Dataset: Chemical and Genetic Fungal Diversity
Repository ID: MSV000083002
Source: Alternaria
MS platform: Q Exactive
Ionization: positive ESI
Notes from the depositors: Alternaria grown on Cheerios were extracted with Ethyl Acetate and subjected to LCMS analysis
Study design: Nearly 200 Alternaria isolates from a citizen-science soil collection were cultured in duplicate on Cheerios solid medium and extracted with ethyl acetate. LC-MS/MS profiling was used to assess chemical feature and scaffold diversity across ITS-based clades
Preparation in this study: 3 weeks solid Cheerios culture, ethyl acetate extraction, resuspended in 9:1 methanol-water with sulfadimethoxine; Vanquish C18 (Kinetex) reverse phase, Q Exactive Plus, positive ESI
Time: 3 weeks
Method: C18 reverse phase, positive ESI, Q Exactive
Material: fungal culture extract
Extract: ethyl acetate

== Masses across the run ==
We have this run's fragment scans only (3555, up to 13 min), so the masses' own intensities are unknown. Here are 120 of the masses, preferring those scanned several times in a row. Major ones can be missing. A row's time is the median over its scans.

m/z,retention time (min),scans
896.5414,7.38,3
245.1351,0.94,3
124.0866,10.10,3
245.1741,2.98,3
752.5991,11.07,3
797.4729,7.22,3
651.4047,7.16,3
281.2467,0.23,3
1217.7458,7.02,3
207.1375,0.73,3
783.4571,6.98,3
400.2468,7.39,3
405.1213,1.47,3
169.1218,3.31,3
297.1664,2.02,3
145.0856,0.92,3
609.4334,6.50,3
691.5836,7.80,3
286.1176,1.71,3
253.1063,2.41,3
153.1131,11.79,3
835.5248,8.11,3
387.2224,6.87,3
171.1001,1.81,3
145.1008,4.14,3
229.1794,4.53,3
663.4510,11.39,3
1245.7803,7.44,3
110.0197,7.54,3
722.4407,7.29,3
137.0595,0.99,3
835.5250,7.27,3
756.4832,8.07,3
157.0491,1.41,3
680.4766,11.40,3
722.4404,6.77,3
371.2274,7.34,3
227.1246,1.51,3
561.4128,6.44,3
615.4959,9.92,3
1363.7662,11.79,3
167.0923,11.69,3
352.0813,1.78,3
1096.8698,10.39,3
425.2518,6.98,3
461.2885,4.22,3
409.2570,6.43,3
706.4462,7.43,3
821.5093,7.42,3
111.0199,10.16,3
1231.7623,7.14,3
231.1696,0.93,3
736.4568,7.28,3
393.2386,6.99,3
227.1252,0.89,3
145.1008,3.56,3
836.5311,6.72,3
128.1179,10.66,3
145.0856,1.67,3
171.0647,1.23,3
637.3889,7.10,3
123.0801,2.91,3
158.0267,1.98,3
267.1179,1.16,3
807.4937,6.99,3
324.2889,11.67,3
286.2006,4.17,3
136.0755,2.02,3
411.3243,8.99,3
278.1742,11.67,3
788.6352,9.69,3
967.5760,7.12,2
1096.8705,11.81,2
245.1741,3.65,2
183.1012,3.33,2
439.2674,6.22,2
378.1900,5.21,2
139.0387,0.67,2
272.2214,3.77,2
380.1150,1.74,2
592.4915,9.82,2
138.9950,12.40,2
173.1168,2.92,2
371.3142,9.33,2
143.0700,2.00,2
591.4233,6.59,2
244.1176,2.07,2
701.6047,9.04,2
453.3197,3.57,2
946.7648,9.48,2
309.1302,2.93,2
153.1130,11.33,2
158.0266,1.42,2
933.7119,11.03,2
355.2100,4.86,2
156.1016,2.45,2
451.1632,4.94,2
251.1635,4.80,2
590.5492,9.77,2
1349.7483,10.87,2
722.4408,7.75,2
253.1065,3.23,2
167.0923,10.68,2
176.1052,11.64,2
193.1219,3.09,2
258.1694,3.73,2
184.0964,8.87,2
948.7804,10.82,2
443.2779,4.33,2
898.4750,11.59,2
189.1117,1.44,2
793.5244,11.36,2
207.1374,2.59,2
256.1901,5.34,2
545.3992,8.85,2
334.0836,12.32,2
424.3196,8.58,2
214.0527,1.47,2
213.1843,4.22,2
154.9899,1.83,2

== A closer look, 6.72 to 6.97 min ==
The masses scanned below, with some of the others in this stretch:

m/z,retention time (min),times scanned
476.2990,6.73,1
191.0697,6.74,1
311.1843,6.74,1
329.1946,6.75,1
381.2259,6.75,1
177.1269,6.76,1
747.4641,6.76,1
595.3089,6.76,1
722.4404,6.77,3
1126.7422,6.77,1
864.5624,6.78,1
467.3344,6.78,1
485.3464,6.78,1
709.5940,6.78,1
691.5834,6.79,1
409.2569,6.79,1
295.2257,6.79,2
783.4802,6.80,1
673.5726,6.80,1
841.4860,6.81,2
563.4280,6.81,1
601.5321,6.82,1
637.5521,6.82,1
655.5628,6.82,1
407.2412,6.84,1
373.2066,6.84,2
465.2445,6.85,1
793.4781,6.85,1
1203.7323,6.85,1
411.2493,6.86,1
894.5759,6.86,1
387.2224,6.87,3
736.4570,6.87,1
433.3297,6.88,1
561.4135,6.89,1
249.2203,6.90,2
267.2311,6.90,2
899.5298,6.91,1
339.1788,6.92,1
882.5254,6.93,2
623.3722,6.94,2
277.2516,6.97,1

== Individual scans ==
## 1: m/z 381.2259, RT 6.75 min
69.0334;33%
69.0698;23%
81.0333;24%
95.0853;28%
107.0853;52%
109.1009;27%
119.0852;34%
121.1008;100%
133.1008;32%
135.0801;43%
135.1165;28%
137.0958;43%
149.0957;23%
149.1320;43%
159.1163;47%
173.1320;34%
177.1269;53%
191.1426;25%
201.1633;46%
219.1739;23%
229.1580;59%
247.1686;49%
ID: Likely formula C21H32O6 ([M+H]+, ion C21H33O6+).
Fragment ions:
247.1686 = C16H23O2+ (C5H10O4 lost)
229.1580 = C16H21O+ (C5H12O5 lost)
219.1739 = C15H23O+ (C6H10O5 lost)
201.1633 = C15H21+ (C6H12O6 lost)
191.1426 = C13H19O+ (C8H14O5 lost)
177.1269 = C12H17O+
173.1320 = C13H17+
159.1163 = C12H15+
149.1320 = C11H17+
149.0957 = C10H13O+
137.0958 = C9H13O+
135.1165 = C10H15+
135.0801 = C9H11O+
133.1008 = C10H13+
119.0852 = C9H11+
109.1009 = C8H13+
107.0853 = C8H11+
95.0853 = C7H11+
81.0333 = C5H5O+
69.0698 = C5H9+
69.0334 = C4H5O+

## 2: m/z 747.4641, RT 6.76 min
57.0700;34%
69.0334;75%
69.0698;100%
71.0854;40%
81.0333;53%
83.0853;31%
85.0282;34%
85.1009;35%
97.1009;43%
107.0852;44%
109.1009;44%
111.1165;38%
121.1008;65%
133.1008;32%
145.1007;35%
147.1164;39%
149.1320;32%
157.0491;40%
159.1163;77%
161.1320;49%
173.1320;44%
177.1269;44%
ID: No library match. Candidate ion formulas, none certain: C42H67O11+ 0.28; C35H72O14P+ 0.17. Low-mass fragments fit 173.1320 C13H17+, 161.1320 C12H17+, 159.1163 C12H15+, 157.0491 C7H9O4+, 149.1320 C11H17+, 147.1164 C11H15+, 145.1007 C11H13+, 133.1008 C10H13+, 111.1165 C8H15+, 109.1009 C8H13+, 107.0852 C8H11+, 97.1009 C7H13+, 85.1009 C6H13+, 85.0282 C4H5O2+, 83.0853 C6H11+, 81.0333 C5H5O+, 71.0854 C5H11+, 69.0698 C5H9+, 69.0334 C4H5O+, 57.0700 C4H9+.

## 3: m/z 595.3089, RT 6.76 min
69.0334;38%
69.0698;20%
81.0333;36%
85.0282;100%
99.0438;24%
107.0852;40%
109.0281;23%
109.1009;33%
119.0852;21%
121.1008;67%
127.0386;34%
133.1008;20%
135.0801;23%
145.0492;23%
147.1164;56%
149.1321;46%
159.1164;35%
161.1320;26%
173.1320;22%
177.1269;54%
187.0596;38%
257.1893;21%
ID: Ion formula probably C31H47O11+.
Fragment ions:
257.1893 = C18H25O+
187.0596 = C8H11O5+
177.1269 = C12H17O+
173.1320 = C13H17+
161.1320 = C12H17+
159.1164 = C12H15+
149.1321 = C11H17+
147.1164 = C11H15+
145.0492 = C6H9O4+
135.0801 = C9H11O+
133.1008 = C10H13+
127.0386 = C6H7O3+
119.0852 = C9H11+
109.1009 = C8H13+
109.0281 = C6H5O2+
107.0852 = C8H11+
99.0438 = C5H7O2+
85.0282 = C4H5O2+
81.0333 = C5H5O+
69.0698 = C5H9+
69.0334 = C4H5O+

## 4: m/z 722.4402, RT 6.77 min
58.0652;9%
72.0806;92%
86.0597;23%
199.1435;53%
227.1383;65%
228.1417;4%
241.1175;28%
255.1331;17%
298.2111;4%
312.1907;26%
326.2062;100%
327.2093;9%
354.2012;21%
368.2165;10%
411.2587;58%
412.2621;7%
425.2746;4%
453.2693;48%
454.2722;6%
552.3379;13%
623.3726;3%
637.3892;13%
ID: Ion formula probably C35H60N7O9+.
Fragment ions:
637.3892 = C31H53N6O8+ (C4H7NO lost)
552.3379 = C27H46N5O7+ (C8H14N2O2 lost)
453.2693 = C22H37N4O6+
368.2165 = C18H30N3O5+
326.2062 = C16H28N3O4+
312.1907 = C15H26N3O4+
255.1331 = C12H19N2O4+
241.1175 = C11H17N2O4+
227.1383 = C11H19N2O3+
199.1435 = C10H19N2O2+
86.0597 = C4H8NO+
72.0806 = C4H10N+
58.0652 = C3H8N+

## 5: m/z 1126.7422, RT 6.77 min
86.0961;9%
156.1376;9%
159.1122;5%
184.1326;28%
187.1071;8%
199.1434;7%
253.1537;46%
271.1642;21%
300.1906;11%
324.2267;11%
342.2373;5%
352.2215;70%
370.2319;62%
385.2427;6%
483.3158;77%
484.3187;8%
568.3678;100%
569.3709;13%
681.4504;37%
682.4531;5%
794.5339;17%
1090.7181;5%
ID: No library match. Formula: undetermined. Low-mass fragments fit 159.1122 C7H15N2O2+, 156.1376 C9H18NO+, 86.0961 C5H12N+.

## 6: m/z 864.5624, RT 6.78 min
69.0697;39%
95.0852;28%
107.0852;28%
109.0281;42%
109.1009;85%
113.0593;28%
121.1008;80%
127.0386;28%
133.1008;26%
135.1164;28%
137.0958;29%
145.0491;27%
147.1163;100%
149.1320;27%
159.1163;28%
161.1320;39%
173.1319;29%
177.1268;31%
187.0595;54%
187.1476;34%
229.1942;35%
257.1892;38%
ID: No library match. Formula: undetermined. Low-mass fragments fit 173.1319 C13H17+, 161.1320 C12H17+, 159.1163 C12H15+, 149.1320 C11H17+, 147.1163 C11H15+, 137.0958 C9H13O+, 135.1164 C10H15+, 133.1008 C10H13+, 127.0386 C6H7O3+, 113.0593 C6H9O2+, 109.1009 C8H13+, 109.0281 C6H5O2+, 107.0852 C8H11+, 95.0852 C7H11+, 69.0697 C5H9+.

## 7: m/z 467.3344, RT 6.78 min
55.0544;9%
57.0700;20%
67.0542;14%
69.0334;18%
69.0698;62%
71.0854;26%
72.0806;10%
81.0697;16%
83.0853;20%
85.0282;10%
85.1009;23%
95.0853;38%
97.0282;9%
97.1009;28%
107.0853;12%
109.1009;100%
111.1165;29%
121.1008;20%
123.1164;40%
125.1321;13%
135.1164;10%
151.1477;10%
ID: Ion formula probably C27H47O6+. Another ion of the same compound would help confirm this.
Fragment ions:
151.1477 = C11H19+
135.1164 = C10H15+
125.1321 = C9H17+
123.1164 = C9H15+
111.1165 = C8H15+
109.1009 = C8H13+
107.0853 = C8H11+
97.1009 = C7H13+
97.0282 = C5H5O2+
95.0853 = C7H11+
85.1009 = C6H13+
85.0282 = C4H5O2+
83.0853 = C6H11+
81.0697 = C6H9+
71.0854 = C5H11+
69.0698 = C5H9+
69.0334 = C4H5O+
67.0542 = C5H7+
57.0700 = C4H9+
55.0544 = C4H7+

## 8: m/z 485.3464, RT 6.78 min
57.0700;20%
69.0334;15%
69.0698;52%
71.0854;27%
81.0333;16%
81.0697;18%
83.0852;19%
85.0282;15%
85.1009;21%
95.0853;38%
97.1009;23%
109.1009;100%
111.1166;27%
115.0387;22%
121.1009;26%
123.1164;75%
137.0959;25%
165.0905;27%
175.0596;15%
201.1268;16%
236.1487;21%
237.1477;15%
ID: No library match. Candidate ion formulas, none certain: C27H49O7+ 0.82. The first would be C27H48O7 as [M+H]+. Assuming C27H49O7+: assigned ions: 237.1477 C14H21O3+, 201.1268 C14H17O+, 175.0596 C7H11O5+, 165.0905 C10H13O2+, 137.0959 C9H13O+, 123.1164 C9H15+, 115.0387 C5H7O3+, 111.1166 C8H15+, 109.1009 C8H13+, 97.1009 C7H13+, 95.0853 C7H11+, 85.1009 C6H13+, 85.0282 C4H5O2+, 83.0852 C6H11+, 81.0697 C6H9+, 81.0333 C5H5O+, 71.0854 C5H11+, 69.0698 C5H9+, 69.0334 C4H5O+, 57.0700 C4H9+.

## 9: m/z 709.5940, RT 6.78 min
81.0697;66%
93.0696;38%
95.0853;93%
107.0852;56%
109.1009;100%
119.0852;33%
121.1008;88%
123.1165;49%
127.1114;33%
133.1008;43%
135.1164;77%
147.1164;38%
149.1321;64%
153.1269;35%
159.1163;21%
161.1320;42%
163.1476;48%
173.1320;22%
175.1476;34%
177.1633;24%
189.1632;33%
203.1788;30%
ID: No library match. Candidate ion formulas, none certain: C43H81O7+ 0.55. The first would be C43H80O7 as [M+H]+. Assuming C43H81O7+: fragments: 203.1788 C15H23+, 189.1632 C14H21+, 177.1633 C13H21+, 175.1476 C13H19+, 173.1320 C13H17+, 163.1476 C12H19+, 161.1320 C12H17+, 159.1163 C12H15+, 153.1269 C10H17O+, 149.1321 C11H17+, 147.1164 C11H15+, 135.1164 C10H15+, 133.1008 C10H13+, 127.1114 C8H15O+, 123.1165 C9H15+, 119.0852 C9H11+, 109.1009 C8H13+, 107.0852 C8H11+, 95.0853 C7H11+, 93.0696 C7H9+, 81.0697 C6H9+.

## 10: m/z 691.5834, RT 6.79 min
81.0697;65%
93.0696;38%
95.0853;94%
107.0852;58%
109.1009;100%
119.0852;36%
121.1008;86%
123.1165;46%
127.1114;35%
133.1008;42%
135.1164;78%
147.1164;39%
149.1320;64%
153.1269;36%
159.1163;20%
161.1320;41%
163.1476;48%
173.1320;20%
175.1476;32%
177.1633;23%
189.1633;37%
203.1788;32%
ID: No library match. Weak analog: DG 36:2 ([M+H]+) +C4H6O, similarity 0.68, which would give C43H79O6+. Candidate ion formulas, none certain: C43H79O6+ 0.59. The first would be C43H78O6 as [M+H]+. Assuming C43H79O6+: fragment formulas: 203.1788 C15H23+, 189.1633 C14H21+, 177.1633 C13H21+, 175.1476 C13H19+, 173.1320 C13H17+, 163.1476 C12H19+, 161.1320 C12H17+, 159.1163 C12H15+, 153.1269 C10H17O+, 149.1320 C11H17+, 147.1164 C11H15+, 135.1164 C10H15+, 133.1008 C10H13+, 127.1114 C8H15O+, 123.1165 C9H15+, 119.0852 C9H11+, 109.1009 C8H13+, 107.0852 C8H11+, 95.0853 C7H11+, 93.0696 C7H9+, 81.0697 C6H9+.

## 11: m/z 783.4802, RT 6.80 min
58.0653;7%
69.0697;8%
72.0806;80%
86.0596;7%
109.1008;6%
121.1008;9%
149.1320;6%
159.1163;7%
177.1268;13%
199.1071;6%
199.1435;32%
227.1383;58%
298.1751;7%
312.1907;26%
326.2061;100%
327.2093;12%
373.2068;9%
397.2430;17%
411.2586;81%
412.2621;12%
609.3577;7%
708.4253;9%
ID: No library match. Formula: undetermined. Low-mass fragments fit 159.1163 C12H15+, 149.1320 C11H17+, 109.1008 C8H13+, 86.0596 C4H8NO+, 72.0806 C4H10N+, 69.0697 C5H9+, 58.0653 C3H8N+.

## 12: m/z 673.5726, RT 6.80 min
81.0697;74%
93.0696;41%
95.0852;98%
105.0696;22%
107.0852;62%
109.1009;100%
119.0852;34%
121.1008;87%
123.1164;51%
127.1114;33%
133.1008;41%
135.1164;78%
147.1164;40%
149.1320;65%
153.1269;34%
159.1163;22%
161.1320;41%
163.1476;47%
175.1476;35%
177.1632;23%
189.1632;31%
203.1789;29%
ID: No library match. Candidate ion formulas, none certain: C43H77O5+ 0.49. Low-mass fragments fit 163.1476 C12H19+, 161.1320 C12H17+, 159.1163 C12H15+, 153.1269 C10H17O+, 149.1320 C11H17+, 147.1164 C11H15+, 135.1164 C10H15+, 133.1008 C10H13+, 127.1114 C8H15O+, 123.1164 C9H15+, 119.0852 C9H11+, 109.1009 C8H13+, 107.0852 C8H11+, 105.0696 C8H9+, 95.0852 C7H11+, 93.0696 C7H9+, 81.0697 C6H9+.

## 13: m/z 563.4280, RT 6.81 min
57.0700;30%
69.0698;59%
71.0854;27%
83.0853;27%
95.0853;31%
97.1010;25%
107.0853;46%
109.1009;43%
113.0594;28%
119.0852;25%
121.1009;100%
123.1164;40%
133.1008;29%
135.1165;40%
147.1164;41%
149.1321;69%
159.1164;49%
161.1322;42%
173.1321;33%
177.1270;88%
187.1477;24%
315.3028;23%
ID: Likely formula C34H58O6 ([M+H]+, ion C34H59O6+).
Fragment ions:
315.3028 = C23H39+
187.1477 = C14H19+
177.1270 = C12H17O+
173.1321 = C13H17+
161.1322 = C12H17+
159.1164 = C12H15+
149.1321 = C11H17+
147.1164 = C11H15+
135.1165 = C10H15+
133.1008 = C10H13+
123.1164 = C9H15+
119.0852 = C9H11+
113.0594 = C6H9O2+
109.1009 = C8H13+
107.0853 = C8H11+
97.1010 = C7H13+
95.0853 = C7H11+
83.0853 = C6H11+
71.0854 = C5H11+
69.0698 = C5H9+
57.0700 = C4H9+

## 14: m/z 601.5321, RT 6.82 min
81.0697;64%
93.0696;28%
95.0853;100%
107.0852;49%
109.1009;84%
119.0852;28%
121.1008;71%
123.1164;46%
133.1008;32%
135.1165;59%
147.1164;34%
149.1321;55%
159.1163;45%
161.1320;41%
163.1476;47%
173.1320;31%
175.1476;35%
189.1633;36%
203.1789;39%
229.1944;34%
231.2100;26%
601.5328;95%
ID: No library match. Candidate ion formulas, none certain: C43H69O+ 0.87. The first would be C43H68O as [M+H]+. Assuming C43H69O+: peaks explained: 231.2100 C17H27+, 229.1944 C17H25+, 203.1789 C15H23+, 189.1633 C14H21+, 175.1476 C13H19+, 173.1320 C13H17+, 163.1476 C12H19+, 161.1320 C12H17+, 159.1163 C12H15+, 149.1321 C11H17+, 147.1164 C11H15+, 135.1165 C10H15+, 133.1008 C10H13+, 123.1164 C9H15+, 119.0852 C9H11+, 109.1009 C8H13+, 107.0852 C8H11+, 95.0853 C7H11+, 93.0696 C7H9+, 81.0697 C6H9+.

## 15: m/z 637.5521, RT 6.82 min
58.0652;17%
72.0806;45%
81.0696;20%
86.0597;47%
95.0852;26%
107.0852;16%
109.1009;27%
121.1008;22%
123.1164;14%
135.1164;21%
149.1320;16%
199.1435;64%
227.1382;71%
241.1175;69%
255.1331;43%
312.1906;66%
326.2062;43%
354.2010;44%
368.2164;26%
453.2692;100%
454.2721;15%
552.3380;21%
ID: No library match. Formula: undetermined. Low-mass fragments fit 149.1320 C11H17+, 135.1164 C10H15+, 123.1164 C9H15+, 109.1009 C8H13+, 107.0852 C8H11+, 95.0852 C7H11+, 86.0597 C4H8NO+, 81.0696 C6H9+, 72.0806 C4H10N+, 58.0652 C3H8N+.

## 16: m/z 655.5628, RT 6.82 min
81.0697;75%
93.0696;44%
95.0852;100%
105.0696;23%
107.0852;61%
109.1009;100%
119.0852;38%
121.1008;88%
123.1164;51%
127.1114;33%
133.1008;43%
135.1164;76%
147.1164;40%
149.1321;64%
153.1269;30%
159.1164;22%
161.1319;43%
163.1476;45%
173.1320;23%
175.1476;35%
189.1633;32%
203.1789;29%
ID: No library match. Candidate ion formulas, none certain: C43H75O4+ 0.76. The first would be C43H74O4 as [M+H]+. Assuming C43H75O4+: assigned product ions: 203.1789 C15H23+, 189.1633 C14H21+, 175.1476 C13H19+, 173.1320 C13H17+, 163.1476 C12H19+, 161.1319 C12H17+, 159.1164 C12H15+, 153.1269 C10H17O+, 149.1321 C11H17+, 147.1164 C11H15+, 135.1164 C10H15+, 133.1008 C10H13+, 127.1114 C8H15O+, 123.1164 C9H15+, 119.0852 C9H11+, 109.1009 C8H13+, 107.0852 C8H11+, 105.0696 C8H9+, 95.0852 C7H11+, 93.0696 C7H9+, 81.0697 C6H9+.

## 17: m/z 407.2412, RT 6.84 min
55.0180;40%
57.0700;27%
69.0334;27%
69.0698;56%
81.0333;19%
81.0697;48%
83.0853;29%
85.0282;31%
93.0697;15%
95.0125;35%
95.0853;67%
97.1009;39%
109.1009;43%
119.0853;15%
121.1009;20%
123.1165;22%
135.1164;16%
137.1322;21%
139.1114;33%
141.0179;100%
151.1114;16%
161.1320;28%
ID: Ion formula probably C23H35O6+. Another ion of the same compound would help confirm this.
Fragment ions:
161.1320 = C12H17+
151.1114 = C10H15O+
141.0179 = C6H5O4+
139.1114 = C9H15O+
137.1322 = C10H17+
135.1164 = C10H15+
123.1165 = C9H15+
119.0853 = C9H11+
109.1009 = C8H13+
97.1009 = C7H13+
95.0853 = C7H11+
95.0125 = C5H3O2+
93.0697 = C7H9+
85.0282 = C4H5O2+
83.0853 = C6H11+
81.0697 = C6H9+
81.0333 = C5H5O+
69.0698 = C5H9+
69.0334 = C4H5O+
57.0700 = C4H9+
55.0180 = C3H3O+

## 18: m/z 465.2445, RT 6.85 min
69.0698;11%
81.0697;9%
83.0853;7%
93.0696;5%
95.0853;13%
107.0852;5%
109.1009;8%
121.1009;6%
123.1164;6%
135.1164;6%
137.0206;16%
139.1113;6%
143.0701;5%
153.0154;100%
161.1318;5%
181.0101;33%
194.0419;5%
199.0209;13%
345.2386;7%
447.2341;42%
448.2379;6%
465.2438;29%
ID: Likely formula C23H38O8 ([M+Na]+, ion C23H38NaO8+).
Fragment ions:
465.2438 = C23H38NaO8+ precursor
447.2341 = C23H36NaO7+ (H2O lost)
345.2386 = C20H34NaO3+ (C3H4O5 lost)
199.0209 = C6H8NaO6+
181.0101 = C6H6NaO5+
161.1318 = C12H17+
153.0154 = C5H6NaO4+
143.0701 = C7H11O3+
139.1113 = C9H15O+
137.0206 = C5H6NaO3+
135.1164 = C10H15+
123.1164 = C9H15+
109.1009 = C8H13+
107.0852 = C8H11+
95.0853 = C7H11+
93.0696 = C7H9+
83.0853 = C6H11+
81.0697 = C6H9+
69.0698 = C5H9+

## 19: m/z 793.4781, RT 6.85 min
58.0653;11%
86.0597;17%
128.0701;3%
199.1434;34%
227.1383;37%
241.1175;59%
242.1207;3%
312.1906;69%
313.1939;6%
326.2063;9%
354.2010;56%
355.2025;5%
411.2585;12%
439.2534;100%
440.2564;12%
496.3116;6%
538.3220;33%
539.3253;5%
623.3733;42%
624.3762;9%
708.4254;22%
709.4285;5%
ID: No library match. Formula: undetermined. Low-mass fragments fit 86.0597 C4H8NO+, 58.0653 C3H8N+.

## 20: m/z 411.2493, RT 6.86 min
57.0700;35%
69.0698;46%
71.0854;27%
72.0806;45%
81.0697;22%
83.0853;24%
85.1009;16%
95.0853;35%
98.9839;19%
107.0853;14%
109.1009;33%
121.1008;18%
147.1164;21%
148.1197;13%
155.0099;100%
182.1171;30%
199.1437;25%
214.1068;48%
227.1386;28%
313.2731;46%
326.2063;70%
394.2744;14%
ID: Tentatively the lipid LPA 16:0 (C19H39O7P, [M+H]+).
Fragment ions:
313.2731 = C19H37O3+ (H3PO4 lost)
155.0099 = C3H8O5P+
147.1164 = C11H15+
109.1009 = C8H13+
107.0853 = C8H11+
98.9839 = H4O4P+
95.0853 = C7H11+
85.1009 = C6H13+
83.0853 = C6H11+
81.0697 = C6H9+
71.0854 = C5H11+
69.0698 = C5H9+
57.0700 = C4H9+

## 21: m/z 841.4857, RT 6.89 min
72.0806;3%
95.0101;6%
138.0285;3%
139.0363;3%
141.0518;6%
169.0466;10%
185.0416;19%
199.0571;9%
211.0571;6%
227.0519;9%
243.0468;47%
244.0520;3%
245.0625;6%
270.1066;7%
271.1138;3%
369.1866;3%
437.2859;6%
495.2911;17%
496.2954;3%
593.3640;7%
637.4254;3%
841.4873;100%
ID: [M+Na]+ of C42H74O15; probably Roselipin 2B, CCC(C)CC(C)CC(C)C(OC1OC(COC(C)=O)C(O)C(O)C1O)C(C)C=C(C)C(O)C(C)C=C(C)C(O)C(C)C=C(C)C(=O)OCC(O)C(O)C(O)CO or a near isomer.
Fragment ions:
841.4873 = C42H74NaO15+ precursor
637.4254 = C34H62NaO9+
593.3640 = C31H54NaO9+
495.2911 = C25H44NaO8+
437.2859 = C23H42NaO6+
369.1866 = C17H30NaO7+
271.1138 = C11H20NaO6+
245.0625 = C8H14NaO7+
243.0468 = C8H12NaO7+
227.0519 = C8H12NaO6+
211.0571 = C8H12NaO5+
199.0571 = C7H12NaO5+
185.0416 = C6H10NaO5+
169.0466 = C6H10NaO4+
141.0518 = C5H10NaO3+
139.0363 = C5H8NaO3+
95.0101 = C3H4NaO2+

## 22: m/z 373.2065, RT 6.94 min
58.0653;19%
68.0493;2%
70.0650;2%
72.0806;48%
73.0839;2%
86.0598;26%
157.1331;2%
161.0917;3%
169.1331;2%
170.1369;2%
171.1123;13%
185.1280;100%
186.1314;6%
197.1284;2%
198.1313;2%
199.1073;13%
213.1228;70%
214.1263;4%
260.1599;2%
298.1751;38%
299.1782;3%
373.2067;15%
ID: Likely formula C16H28N4O6 ([M+H]+, ion C16H29N4O6+).
Fragment ions:
373.2067 = C16H29N4O6+ precursor
298.1751 = C14H24N3O4+ (C2H5NO2 lost)
213.1228 = C10H17N2O3+ (C6H12N2O3 lost)
199.1073 = C9H15N2O3+ (C7H14N2O3 lost)
185.1280 = C9H17N2O2+ (C7H12N2O4 lost)
171.1123 = C8H15N2O2+
86.0598 = C4H8NO+
72.0806 = C4H10N+
58.0653 = C3H8N+

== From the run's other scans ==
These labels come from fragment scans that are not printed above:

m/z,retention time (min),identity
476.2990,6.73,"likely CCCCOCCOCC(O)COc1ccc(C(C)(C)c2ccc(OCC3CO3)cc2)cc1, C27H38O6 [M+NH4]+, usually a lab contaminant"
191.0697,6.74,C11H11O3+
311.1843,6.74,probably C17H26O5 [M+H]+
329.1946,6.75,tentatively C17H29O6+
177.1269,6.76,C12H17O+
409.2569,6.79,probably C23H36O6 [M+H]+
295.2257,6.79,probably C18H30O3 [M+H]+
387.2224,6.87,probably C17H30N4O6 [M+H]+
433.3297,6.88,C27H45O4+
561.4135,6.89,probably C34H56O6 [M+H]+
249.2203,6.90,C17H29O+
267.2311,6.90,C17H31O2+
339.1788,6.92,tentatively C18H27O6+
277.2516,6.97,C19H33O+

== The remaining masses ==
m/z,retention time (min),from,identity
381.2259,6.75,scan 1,probably C21H32O6 [M+H]+
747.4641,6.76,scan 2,unknown
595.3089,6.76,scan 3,tentatively C31H47O11+
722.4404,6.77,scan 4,tentatively C35H60N7O9+
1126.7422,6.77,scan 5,unknown
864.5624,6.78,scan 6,unknown
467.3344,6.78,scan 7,tentatively C27H47O6+
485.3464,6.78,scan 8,unknown
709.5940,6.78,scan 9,unknown
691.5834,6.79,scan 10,unknown
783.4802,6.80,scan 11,unknown
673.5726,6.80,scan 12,unknown
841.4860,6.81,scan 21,"likely Roselipin 2B or an isomer, C42H74O15 [M+Na]+"
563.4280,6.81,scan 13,probably C34H58O6 [M+H]+
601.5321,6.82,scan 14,unknown
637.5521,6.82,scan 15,unknown
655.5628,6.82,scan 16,unknown
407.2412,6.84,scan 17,tentatively C23H35O6+
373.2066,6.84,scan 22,probably C16H28N4O6 [M+H]+
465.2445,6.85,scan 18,probably C23H38O8 [M+Na]+
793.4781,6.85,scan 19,unknown
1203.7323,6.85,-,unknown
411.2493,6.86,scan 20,"tentatively LPA 16:0, C19H39O7P [M+H]+"
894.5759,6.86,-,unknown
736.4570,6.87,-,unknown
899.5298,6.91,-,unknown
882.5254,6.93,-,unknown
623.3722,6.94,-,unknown